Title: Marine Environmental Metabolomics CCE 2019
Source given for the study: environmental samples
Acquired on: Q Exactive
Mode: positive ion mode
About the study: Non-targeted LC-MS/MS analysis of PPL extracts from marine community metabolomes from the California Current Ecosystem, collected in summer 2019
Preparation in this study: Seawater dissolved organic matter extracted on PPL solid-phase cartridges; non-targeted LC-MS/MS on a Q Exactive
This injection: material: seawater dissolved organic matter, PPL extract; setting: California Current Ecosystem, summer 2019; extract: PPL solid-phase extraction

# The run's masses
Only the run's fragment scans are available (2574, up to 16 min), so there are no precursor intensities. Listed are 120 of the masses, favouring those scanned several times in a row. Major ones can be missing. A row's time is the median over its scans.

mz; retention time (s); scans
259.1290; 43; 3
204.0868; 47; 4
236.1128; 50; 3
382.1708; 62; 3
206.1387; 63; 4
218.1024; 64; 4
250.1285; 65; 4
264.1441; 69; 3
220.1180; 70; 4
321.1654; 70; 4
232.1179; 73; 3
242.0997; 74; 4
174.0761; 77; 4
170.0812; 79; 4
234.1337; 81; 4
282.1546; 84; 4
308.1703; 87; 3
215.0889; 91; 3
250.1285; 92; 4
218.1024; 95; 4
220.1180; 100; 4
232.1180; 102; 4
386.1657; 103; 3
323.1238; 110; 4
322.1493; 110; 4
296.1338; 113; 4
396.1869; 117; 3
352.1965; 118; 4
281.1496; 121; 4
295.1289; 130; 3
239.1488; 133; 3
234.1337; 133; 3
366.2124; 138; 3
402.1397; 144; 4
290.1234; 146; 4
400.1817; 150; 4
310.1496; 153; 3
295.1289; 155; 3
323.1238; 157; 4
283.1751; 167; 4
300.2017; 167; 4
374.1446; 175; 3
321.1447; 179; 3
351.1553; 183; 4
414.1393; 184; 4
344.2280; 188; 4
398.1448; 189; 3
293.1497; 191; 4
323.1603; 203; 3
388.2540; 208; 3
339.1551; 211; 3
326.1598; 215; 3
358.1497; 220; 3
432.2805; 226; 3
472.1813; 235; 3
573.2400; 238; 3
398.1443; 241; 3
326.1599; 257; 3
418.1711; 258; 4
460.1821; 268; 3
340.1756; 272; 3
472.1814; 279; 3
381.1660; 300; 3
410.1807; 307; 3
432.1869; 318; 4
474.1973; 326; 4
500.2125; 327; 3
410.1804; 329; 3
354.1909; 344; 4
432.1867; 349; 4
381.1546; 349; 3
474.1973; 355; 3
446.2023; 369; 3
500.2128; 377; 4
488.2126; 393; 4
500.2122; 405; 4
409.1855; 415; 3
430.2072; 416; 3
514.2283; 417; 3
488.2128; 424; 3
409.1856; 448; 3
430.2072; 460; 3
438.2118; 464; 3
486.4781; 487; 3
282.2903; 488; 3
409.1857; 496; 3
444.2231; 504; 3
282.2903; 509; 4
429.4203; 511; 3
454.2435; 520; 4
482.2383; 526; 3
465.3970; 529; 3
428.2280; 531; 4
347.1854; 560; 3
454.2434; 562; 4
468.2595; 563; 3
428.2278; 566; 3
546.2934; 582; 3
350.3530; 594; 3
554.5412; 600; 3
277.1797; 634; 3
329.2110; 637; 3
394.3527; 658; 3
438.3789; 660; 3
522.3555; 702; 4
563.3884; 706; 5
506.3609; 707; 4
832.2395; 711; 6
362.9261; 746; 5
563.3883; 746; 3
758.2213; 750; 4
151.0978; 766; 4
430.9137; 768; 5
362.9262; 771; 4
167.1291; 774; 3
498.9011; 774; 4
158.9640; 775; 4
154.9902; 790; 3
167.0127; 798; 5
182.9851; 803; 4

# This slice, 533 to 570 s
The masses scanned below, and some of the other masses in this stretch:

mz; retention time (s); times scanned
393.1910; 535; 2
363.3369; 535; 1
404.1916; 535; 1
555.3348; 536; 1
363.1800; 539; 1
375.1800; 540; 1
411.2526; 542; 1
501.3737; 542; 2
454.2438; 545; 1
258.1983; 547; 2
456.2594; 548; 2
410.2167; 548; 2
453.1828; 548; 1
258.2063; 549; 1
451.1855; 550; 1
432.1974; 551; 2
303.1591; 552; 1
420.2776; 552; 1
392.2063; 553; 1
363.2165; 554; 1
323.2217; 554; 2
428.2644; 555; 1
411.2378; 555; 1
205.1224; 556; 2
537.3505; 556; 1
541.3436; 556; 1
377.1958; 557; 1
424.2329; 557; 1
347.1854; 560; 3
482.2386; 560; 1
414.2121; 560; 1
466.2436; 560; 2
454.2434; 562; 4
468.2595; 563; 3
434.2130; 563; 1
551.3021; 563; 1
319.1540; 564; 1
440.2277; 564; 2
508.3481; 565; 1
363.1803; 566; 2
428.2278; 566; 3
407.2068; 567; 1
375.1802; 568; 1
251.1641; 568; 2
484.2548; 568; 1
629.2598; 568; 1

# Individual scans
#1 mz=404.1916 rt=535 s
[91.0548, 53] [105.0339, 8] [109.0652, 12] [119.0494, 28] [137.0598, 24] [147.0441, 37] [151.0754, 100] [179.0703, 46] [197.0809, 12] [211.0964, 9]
C18H30NO9+; most likely C18H26O9 as [M+NH4]+. No structure assigned. (p = 0.88).
Peak assignments: 211.0964 = C11H15O4+; 197.0809 = C10H13O4+; 179.0703 = C10H11O3+; 151.0754 = C9H11O2+; 147.0441 = C9H7O2+; 137.0598 = C8H9O2+; 119.0494 = C8H7O+; 109.0652 = C7H9O+; 105.0339 = C7H5O+; 91.0548 = C7H7+

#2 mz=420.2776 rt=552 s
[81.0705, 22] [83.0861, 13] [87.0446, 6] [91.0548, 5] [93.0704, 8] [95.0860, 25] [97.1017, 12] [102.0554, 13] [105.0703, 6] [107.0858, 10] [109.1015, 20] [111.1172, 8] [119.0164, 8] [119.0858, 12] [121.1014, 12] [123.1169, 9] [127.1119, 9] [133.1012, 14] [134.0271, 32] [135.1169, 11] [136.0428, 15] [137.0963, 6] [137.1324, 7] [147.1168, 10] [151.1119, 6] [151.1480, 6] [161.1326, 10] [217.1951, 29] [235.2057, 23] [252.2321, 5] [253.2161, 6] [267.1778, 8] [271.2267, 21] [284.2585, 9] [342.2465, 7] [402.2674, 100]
C21H42NO5S+; most likely C21H41NO5S as [M+H]+. No structure assigned. (p = 0.83).
Peak assignments: 402.2674 = C21H40NO4S+ (H2O lost); 342.2465 = C19H36NO2S+ (C2H6O3 lost); 284.2585 = C17H34NO2+; 271.2267 = C16H31O3+; 253.2161 = C16H29O2+; 252.2321 = C16H30NO+; 235.2057 = C16H27O+; 217.1951 = C16H25+; 161.1326 = C12H17+; 151.1480 = C11H19+; 151.1119 = C10H15O+; 147.1168 = C11H15+; 137.1324 = C10H17+; 137.0963 = C9H13O+; 136.0428 = C4H10NO2S+; 135.1169 = C10H15+; 134.0271 = C4H8NO2S+; 133.1012 = C10H13+; 127.1119 = C8H15O+; 123.1169 = C9H15+; 121.1014 = C9H13+; 119.0858 = C9H11+; 119.0164 = C4H7O2S+; 111.1172 = C8H15+; 109.1015 = C8H13+; 107.0858 = C8H11+; 105.0703 = C8H9+; 102.0554 = C4H8NO2+; 97.1017 = C7H13+; 95.0860 = C7H11+; 93.0704 = C7H9+; 91.0548 = C7H7+; 87.0446 = C4H7O2+; 83.0861 = C6H11+; 81.0705 = C6H9+

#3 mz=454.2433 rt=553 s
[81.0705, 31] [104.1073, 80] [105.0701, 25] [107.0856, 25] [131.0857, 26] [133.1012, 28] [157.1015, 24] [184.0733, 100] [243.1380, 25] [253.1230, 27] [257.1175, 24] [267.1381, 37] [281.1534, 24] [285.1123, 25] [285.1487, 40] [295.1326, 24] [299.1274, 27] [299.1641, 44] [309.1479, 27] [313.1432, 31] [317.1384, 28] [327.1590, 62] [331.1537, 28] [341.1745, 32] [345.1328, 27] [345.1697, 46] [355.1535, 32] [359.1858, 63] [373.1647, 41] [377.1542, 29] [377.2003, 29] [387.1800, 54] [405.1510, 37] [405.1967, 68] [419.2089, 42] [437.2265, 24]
Small ions: 157.1015 C12H13+, 133.1012 C10H13+, 131.0857 C10H11+, 107.0856 C8H11+, 105.0701 C8H9+, 104.1073 C5H14NO+, 81.0705 C6H9+. Commonly read as 104.1073 (choline), though other structures fit. No formula scored well. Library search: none.

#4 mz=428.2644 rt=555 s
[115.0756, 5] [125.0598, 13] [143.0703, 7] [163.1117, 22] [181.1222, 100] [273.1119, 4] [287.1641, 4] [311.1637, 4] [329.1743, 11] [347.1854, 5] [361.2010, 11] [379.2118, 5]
C22H38NO7+; most likely C22H34O7 as [M+NH4]+. No structure assigned. (p = 0.88).
Peak assignments: 379.2118 = C21H31O6+; 361.2010 = C21H29O5+; 347.1854 = C20H27O5+; 181.1222 = C11H17O2+; 163.1117 = C11H15O+; 143.0703 = C7H11O3+; 125.0598 = C7H9O2+; 115.0756 = C6H11O2+

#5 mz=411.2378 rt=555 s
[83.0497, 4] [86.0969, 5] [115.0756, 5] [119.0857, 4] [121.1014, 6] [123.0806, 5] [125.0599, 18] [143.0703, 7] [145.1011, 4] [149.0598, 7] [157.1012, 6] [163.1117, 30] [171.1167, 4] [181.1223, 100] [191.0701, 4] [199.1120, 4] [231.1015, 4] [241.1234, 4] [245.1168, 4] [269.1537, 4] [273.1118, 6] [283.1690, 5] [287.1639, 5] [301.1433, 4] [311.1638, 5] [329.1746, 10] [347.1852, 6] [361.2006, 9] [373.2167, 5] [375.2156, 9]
Comes out with scan 4, and together they fit one molecule, C22H34O7, as [M+NH4]+ there and [M+H]+ here. That would make the ion C22H35O7+.
Peak assignments: 347.1852 = C20H27O5+; 329.1746 = C20H25O4+; 199.1120 = C14H15O+; 191.0701 = C11H11O3+; 181.1223 = C11H17O2+; 171.1167 = C13H15+; 163.1117 = C11H15O+; 157.1012 = C12H13+; 149.0598 = C9H9O2+; 145.1011 = C11H13+; 143.0703 = C7H11O3+; 125.0599 = C7H9O2+; 123.0806 = C8H11O+; 121.1014 = C9H13+; 119.0857 = C9H11+; 115.0756 = C6H11O2+; 83.0497 = C5H7O+

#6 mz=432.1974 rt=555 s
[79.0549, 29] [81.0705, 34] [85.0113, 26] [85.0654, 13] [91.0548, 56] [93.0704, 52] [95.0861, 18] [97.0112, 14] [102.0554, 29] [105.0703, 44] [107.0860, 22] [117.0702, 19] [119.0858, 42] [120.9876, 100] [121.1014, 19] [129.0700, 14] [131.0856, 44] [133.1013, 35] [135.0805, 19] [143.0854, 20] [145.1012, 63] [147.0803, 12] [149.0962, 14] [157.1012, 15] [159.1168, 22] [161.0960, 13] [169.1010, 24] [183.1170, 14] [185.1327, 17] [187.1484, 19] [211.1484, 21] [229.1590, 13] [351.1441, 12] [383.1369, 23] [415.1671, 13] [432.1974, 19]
Tentative composition C21H31NNaO7+. Another ion of the same compound would help confirm this. (p = 0.80).
Peak assignments: 432.1974 = C21H31NNaO7+ precursor; 351.1441 = C18H23O7+ (C3H8NNa lost); 229.1590 = C16H21O+; 211.1484 = C16H19+; 187.1484 = C14H19+; 185.1327 = C14H17+; 183.1170 = C14H15+; 169.1010 = C13H13+; 161.0960 = C11H13O+; 159.1168 = C12H15+; 157.1012 = C12H13+; 149.0962 = C10H13O+; 147.0803 = C10H11O+; 145.1012 = C11H13+; 143.0854 = C11H11+; 135.0805 = C9H11O+; 133.1013 = C10H13+; 131.0856 = C10H11+; 129.0700 = C10H9+; 121.1014 = C9H13+; 119.0858 = C9H11+; 117.0702 = C9H9+; 107.0860 = C8H11+; 105.0703 = C8H9+; 102.0554 = C4H8NO2+; 95.0861 = C7H11+; 93.0704 = C7H9+; 91.0548 = C7H7+; 85.0654 = C5H9O+; 81.0705 = C6H9+; 79.0549 = C6H7+

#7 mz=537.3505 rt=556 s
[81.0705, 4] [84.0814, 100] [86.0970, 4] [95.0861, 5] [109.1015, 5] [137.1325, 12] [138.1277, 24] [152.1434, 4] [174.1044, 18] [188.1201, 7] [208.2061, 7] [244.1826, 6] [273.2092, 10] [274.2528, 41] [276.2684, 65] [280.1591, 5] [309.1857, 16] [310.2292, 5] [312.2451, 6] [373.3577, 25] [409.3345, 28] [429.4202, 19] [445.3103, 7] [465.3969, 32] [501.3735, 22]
Small ions: 138.1277 C9H16N+, 137.1325 C10H17+, 109.1015 C8H13+, 95.0861 C7H11+, 84.0814 C5H10N+. Commonly read as 84.0814 (lysine or pipecolate immonium), though other structures fit. No formula scored well. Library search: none.

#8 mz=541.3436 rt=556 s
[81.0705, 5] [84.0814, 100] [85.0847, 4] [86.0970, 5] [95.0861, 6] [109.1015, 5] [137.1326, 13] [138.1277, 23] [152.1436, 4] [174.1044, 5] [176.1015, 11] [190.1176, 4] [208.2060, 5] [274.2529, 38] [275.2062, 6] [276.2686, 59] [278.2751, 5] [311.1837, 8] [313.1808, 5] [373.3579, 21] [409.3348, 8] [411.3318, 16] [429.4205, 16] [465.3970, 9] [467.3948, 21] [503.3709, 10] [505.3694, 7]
Small ions: 138.1277 C9H16N+, 137.1326 C10H17+, 109.1015 C8H13+, 95.0861 C7H11+, 86.0970 C5H12N+, 84.0814 C5H10N+. Commonly read as 84.0814 (lysine or pipecolate immonium), though other structures fit. No formula scored well. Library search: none.

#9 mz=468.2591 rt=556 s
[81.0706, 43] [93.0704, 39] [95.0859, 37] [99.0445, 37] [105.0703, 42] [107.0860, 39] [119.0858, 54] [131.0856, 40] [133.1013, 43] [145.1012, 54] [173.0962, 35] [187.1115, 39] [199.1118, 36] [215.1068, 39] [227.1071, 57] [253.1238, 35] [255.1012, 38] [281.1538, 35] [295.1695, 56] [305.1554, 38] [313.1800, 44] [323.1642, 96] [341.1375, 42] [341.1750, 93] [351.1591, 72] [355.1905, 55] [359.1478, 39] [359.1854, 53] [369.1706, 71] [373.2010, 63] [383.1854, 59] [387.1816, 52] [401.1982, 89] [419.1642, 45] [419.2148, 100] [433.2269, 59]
C24H38NO8+; most likely C24H34O8 as [M+NH4]+. No structure assigned. (p = 0.98).
Peak assignments: 401.1982 = C23H29O6+; 387.1816 = C22H27O6+; 383.1854 = C23H27O5+; 373.2010 = C22H29O5+; 369.1706 = C22H25O5+; 359.1854 = C21H27O5+; 355.1905 = C22H27O4+; 351.1591 = C22H23O4+; 341.1750 = C21H25O4+; 323.1642 = C21H23O3+; 305.1554 = C21H21O2+; 253.1238 = C17H17O2+; 227.1071 = C15H15O2+; 215.1068 = C14H15O2+; 199.1118 = C14H15O+; 187.1115 = C13H15O+; 173.0962 = C12H13O+; 145.1012 = C11H13+; 133.1013 = C10H13+; 131.0856 = C10H11+; 119.0858 = C9H11+; 107.0860 = C8H11+; 105.0703 = C8H9+; 99.0445 = C5H7O2+; 95.0859 = C7H11+; 93.0704 = C7H9+; 81.0706 = C6H9+

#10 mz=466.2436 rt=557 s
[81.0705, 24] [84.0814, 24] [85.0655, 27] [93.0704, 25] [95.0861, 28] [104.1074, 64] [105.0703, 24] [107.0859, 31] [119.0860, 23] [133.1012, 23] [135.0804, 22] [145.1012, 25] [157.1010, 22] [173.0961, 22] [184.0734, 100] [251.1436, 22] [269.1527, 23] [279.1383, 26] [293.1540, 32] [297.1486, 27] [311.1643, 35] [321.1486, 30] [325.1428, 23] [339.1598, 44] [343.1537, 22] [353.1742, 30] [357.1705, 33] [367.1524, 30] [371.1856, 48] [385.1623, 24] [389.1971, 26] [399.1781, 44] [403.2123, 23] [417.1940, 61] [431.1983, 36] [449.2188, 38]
Mass differences fit NH3 to 449.2188. Small ions: 145.1012 C11H13+, 133.1012 C10H13+, 119.0860 C9H11+, 107.0859 C8H11+, 105.0703 C8H9+, 104.1074 C5H14NO+, 95.0861 C7H11+, 93.0704 C7H9+, 85.0655 C5H9O+, 84.0814 C5H10N+, 81.0705 C6H9+. Commonly read as 104.1074 (choline), 84.0814 (lysine or pipecolate immonium), though other structures fit. No formula scored well. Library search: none.

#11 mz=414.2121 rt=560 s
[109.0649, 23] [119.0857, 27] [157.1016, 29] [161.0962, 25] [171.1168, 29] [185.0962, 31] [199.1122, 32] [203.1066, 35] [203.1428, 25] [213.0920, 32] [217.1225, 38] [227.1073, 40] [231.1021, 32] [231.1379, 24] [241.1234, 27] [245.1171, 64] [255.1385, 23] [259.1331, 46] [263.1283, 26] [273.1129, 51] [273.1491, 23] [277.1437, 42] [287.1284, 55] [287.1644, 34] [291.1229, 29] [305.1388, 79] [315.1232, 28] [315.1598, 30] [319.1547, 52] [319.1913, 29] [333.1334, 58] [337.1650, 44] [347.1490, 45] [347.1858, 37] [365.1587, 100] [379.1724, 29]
C20H32NO8+; most likely C20H28O8 as [M+NH4]+. No structure assigned. (p = 0.97).
Peak assignments: 347.1490 = C19H23O6+; 337.1650 = C18H25O6+ (C2H7NO2 lost); 333.1334 = C18H21O6+; 319.1913 = C19H27O4+ (CH5NO4 lost); 319.1547 = C18H23O5+; 315.1598 = C19H23O4+; 315.1232 = C18H19O5+; 305.1388 = C17H21O5+; 287.1644 = C18H23O3+; 287.1284 = C17H19O4+; 277.1437 = C16H21O4+; 273.1491 = C17H21O3+; 263.1283 = C15H19O4+; 255.1385 = C17H19O2+; 231.1379 = C15H19O2+; 227.1073 = C15H15O2+; 217.1225 = C14H17O2+; 213.0920 = C14H13O2+; 203.1428 = C14H19O+; 203.1066 = C13H15O2+; 199.1122 = C14H15O+; 185.0962 = C13H13O+; 171.1168 = C13H15+; 161.0962 = C11H13O+; 157.1016 = C12H13+; 119.0857 = C9H11+; 109.0649 = C7H9O+

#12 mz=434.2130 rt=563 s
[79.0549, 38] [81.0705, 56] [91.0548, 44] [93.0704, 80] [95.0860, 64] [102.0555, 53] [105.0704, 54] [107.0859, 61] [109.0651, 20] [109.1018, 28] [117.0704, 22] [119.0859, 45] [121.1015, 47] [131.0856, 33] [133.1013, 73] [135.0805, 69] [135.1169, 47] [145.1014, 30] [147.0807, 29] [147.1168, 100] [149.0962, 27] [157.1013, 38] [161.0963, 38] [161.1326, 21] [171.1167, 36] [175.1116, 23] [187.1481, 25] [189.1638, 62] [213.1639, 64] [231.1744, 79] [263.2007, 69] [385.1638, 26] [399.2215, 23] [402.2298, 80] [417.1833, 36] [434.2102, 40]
Small ions: 161.1326 C12H17+, 157.1013 C12H13+, 149.0962 C10H13O+, 147.1168 C11H15+, 145.1014 C11H13+, 135.1169 C10H15+, 135.0805 C9H11O+, 133.1013 C10H13+, 131.0856 C10H11+, 121.1015 C9H13+, 119.0859 C9H11+, 117.0704 C9H9+, 109.1018 C8H13+, 109.0651 C7H9O+, 107.0859 C8H11+, 105.0704 C8H9+, 102.0555 C4H8NO2+, 95.0860 C7H11+, 93.0704 C7H9+, 91.0548 C7H7+, 81.0705 C6H9+, 79.0549 C6H7+. Commonly read as 91.0548 (benzyl or tropylium), though other structures fit. No formula scored well. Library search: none.

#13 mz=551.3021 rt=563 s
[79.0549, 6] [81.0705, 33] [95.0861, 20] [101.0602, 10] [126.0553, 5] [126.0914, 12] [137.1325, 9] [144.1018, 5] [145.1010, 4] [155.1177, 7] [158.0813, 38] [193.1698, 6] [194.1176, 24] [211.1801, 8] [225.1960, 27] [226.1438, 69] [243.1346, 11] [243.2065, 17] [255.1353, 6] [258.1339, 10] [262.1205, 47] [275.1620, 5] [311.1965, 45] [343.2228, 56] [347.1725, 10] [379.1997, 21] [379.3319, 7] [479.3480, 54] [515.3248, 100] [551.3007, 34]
Small ions: 158.0813 C7H12NO3+, 137.1325 C10H17+, 126.0914 C7H12NO+, 126.0553 C6H8NO2+, 101.0602 C5H9O2+, 95.0861 C7H11+, 81.0705 C6H9+, 79.0549 C6H7+. No formula scored well. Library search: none.

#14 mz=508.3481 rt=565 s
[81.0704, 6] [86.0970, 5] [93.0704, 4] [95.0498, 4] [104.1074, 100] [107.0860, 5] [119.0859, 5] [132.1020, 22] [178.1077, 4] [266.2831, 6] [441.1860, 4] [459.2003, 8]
Candidate ion formulas, none certain: C25H50NO9+ 0.70. Assuming C25H50NO9+: fragments: 178.1077 C7H16NO4+, 119.0859 C9H11+, 107.0860 C8H11+, 95.0498 C6H7O+, 93.0704 C7H9+, 81.0704 C6H9+. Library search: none.

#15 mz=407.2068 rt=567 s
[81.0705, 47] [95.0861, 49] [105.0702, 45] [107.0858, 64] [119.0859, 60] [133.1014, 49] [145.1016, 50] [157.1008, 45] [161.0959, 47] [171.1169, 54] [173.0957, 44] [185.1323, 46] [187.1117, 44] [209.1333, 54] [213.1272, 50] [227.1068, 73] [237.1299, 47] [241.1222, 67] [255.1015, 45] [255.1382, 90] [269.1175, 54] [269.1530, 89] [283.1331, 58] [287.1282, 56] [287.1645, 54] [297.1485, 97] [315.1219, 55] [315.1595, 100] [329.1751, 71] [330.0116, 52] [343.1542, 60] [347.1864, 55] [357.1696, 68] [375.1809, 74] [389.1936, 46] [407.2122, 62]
C22H31O7+; most likely C22H30O7 as [M+H]+. No structure assigned. (p = 0.85).
Peak assignments: 407.2122 = C22H31O7+ precursor; 375.1809 = C21H27O6+ (CH4O lost); 357.1696 = C21H25O5+; 347.1864 = C20H27O5+ (C2H4O2 lost); 343.1542 = C20H23O5+; 329.1751 = C20H25O4+ (C2H6O3 lost); 315.1595 = C19H23O4+ (C3H8O3 lost); 297.1485 = C19H21O3+; 287.1645 = C18H23O3+; 287.1282 = C17H19O4+; 255.1382 = C17H19O2+; 241.1222 = C16H17O2+; 227.1068 = C15H15O2+; 213.1272 = C15H17O+; 209.1333 = C16H17+; 187.1117 = C13H15O+; 185.1323 = C14H17+; 173.0957 = C12H13O+; 171.1169 = C13H15+; 161.0959 = C11H13O+; 157.1008 = C12H13+; 145.1016 = C11H13+; 133.1014 = C10H13+; 119.0859 = C9H11+; 107.0858 = C8H11+; 105.0702 = C8H9+; 95.0861 = C7H11+; 81.0705 = C6H9+

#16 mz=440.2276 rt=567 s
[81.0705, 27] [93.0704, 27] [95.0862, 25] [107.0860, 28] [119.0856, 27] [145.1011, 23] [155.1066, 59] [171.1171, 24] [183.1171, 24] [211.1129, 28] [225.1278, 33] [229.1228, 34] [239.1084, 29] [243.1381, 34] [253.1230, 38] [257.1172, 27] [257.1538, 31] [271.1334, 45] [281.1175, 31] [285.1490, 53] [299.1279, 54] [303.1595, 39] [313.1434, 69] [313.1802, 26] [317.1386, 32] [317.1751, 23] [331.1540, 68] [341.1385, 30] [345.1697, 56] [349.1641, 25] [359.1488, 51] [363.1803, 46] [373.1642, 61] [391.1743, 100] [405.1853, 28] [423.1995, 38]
C22H34NO8+; most likely C22H30O8 as [M+NH4]+. No structure assigned. (p = 0.97).
Peak assignments: 363.1803 = C20H27O6+ (C2H7NO2 lost); 359.1488 = C20H23O6+; 345.1697 = C20H25O5+; 341.1385 = C20H21O5+; 331.1540 = C19H23O5+; 317.1751 = C19H25O4+; 313.1802 = C20H25O3+; 313.1434 = C19H21O4+; 303.1595 = C18H23O4+; 257.1538 = C17H21O2+; 243.1381 = C16H19O2+; 229.1228 = C15H17O2+; 225.1278 = C16H17O+; 211.1129 = C15H15O+; 183.1171 = C14H15+; 171.1171 = C13H15+; 155.1066 = C9H15O2+; 145.1011 = C11H13+; 119.0856 = C9H11+; 107.0860 = C8H11+; 95.0862 = C7H11+; 93.0704 = C7H9+; 81.0705 = C6H9+

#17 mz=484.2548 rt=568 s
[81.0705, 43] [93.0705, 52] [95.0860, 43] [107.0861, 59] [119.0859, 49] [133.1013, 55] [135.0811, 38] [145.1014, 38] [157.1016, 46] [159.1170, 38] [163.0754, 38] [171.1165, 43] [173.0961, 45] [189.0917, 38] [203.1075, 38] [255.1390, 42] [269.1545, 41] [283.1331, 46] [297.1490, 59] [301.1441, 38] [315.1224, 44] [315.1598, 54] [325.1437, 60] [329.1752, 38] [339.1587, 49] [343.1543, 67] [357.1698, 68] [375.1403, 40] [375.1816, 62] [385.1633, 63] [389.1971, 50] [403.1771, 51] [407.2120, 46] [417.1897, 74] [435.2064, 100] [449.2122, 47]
C24H38NO9+; most likely C24H34O9 as [M+NH4]+. No structure assigned. (p = 0.97).
Peak assignments: 403.1771 = C22H27O7+; 389.1971 = C22H29O6+; 375.1816 = C21H27O6+; 357.1698 = C21H25O5+; 255.1390 = C17H19O2+; 203.1075 = C13H15O2+; 189.0917 = C12H13O2+; 173.0961 = C12H13O+; 171.1165 = C13H15+; 163.0754 = C10H11O2+; 159.1170 = C12H15+; 157.1016 = C12H13+; 145.1014 = C11H13+; 135.0811 = C9H11O+; 133.1013 = C10H13+; 119.0859 = C9H11+; 107.0861 = C8H11+; 95.0860 = C7H11+; 93.0705 = C7H9+; 81.0705 = C6H9+

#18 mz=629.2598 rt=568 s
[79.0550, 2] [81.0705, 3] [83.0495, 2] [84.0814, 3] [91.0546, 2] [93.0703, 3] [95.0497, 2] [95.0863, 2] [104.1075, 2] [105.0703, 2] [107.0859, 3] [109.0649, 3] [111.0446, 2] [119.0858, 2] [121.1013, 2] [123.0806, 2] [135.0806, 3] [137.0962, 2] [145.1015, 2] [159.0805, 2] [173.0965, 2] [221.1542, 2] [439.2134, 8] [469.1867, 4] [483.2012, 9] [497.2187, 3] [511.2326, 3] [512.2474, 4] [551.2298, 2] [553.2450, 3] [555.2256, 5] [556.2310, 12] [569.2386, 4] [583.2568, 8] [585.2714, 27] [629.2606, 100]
C34H37N4O8+; most likely C34H36N4O8 as [M+H]+. No structure assigned. (p = 0.80).
Peak assignments: 629.2606 = C34H37N4O8+ precursor; 585.2714 = C33H37N4O6+ (CO2 lost); 583.2568 = C33H35N4O6+ (CH2O2 lost); 555.2256 = C31H31N4O6+ (C3H6O2 lost); 553.2450 = C32H33N4O5+ (C2H4O3 lost); 551.2298 = C32H31N4O5+ (C2H6O3 lost); 469.1867 = C26H29O8+; 221.1542 = C14H21O2+; 173.0965 = C12H13O+; 159.0805 = C11H11O+; 145.1015 = C11H13+; 137.0962 = C9H13O+; 135.0806 = C9H11O+; 123.0806 = C8H11O+; 121.1013 = C9H13+; 119.0858 = C9H11+; 111.0446 = C6H7O2+; 109.0649 = C7H9O+; 107.0859 = C8H11+; 105.0703 = C8H9+; 104.1075 = C5H14NO+; 95.0863 = C7H11+; 95.0497 = C6H7O+; 93.0703 = C7H9+; 91.0546 = C7H7+; 84.0814 = C5H10N+; 83.0495 = C5H7O+; 81.0705 = C6H9+; 79.0550 = C6H7+

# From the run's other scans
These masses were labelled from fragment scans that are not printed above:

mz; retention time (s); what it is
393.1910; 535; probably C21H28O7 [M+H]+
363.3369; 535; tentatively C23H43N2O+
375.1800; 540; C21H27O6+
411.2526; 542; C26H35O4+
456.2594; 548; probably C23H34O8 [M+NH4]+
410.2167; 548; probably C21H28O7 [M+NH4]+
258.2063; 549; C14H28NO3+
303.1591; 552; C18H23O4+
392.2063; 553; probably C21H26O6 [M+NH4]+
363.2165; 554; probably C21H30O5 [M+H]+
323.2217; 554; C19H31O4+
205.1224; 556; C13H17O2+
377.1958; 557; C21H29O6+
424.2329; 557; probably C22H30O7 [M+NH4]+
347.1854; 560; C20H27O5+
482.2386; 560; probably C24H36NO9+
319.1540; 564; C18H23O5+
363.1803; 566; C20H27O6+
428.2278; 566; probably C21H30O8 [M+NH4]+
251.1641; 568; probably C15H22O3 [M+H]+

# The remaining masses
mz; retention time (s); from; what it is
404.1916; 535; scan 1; probably C18H26O9 [M+NH4]+
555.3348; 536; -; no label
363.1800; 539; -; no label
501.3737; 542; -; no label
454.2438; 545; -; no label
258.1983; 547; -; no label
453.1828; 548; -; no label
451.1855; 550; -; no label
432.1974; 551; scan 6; tentatively C21H31NNaO7+
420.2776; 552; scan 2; probably C21H41NO5S [M+H]+
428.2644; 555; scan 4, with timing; probably [M+NH4]+ of the molecule that gives 411.2378 (C22H34O7)
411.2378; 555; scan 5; probably C22H34O7 [M+H]+
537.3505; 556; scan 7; no label
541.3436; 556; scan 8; no label
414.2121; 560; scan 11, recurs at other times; probably C20H28O8 [M+NH4]+ (perhaps background, or a peak's tail)
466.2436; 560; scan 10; no label
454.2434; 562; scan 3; no label
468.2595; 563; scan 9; probably C24H34O8 [M+NH4]+
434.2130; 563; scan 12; no label
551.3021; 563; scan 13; no label
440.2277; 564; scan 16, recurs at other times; probably C22H30O8 [M+NH4]+ (perhaps background, or a peak's tail)
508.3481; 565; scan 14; no label
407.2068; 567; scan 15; probably C22H30O7 [M+H]+
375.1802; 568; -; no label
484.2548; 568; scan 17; probably C24H34O9 [M+NH4]+
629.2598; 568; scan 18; probably C34H36N4O8 [M+H]+

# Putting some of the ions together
- At 555 s, 2 masses probably come from one molecule, C22H34O7: 411.2378 [M+H]+ and 428.2644 [M+NH4]+.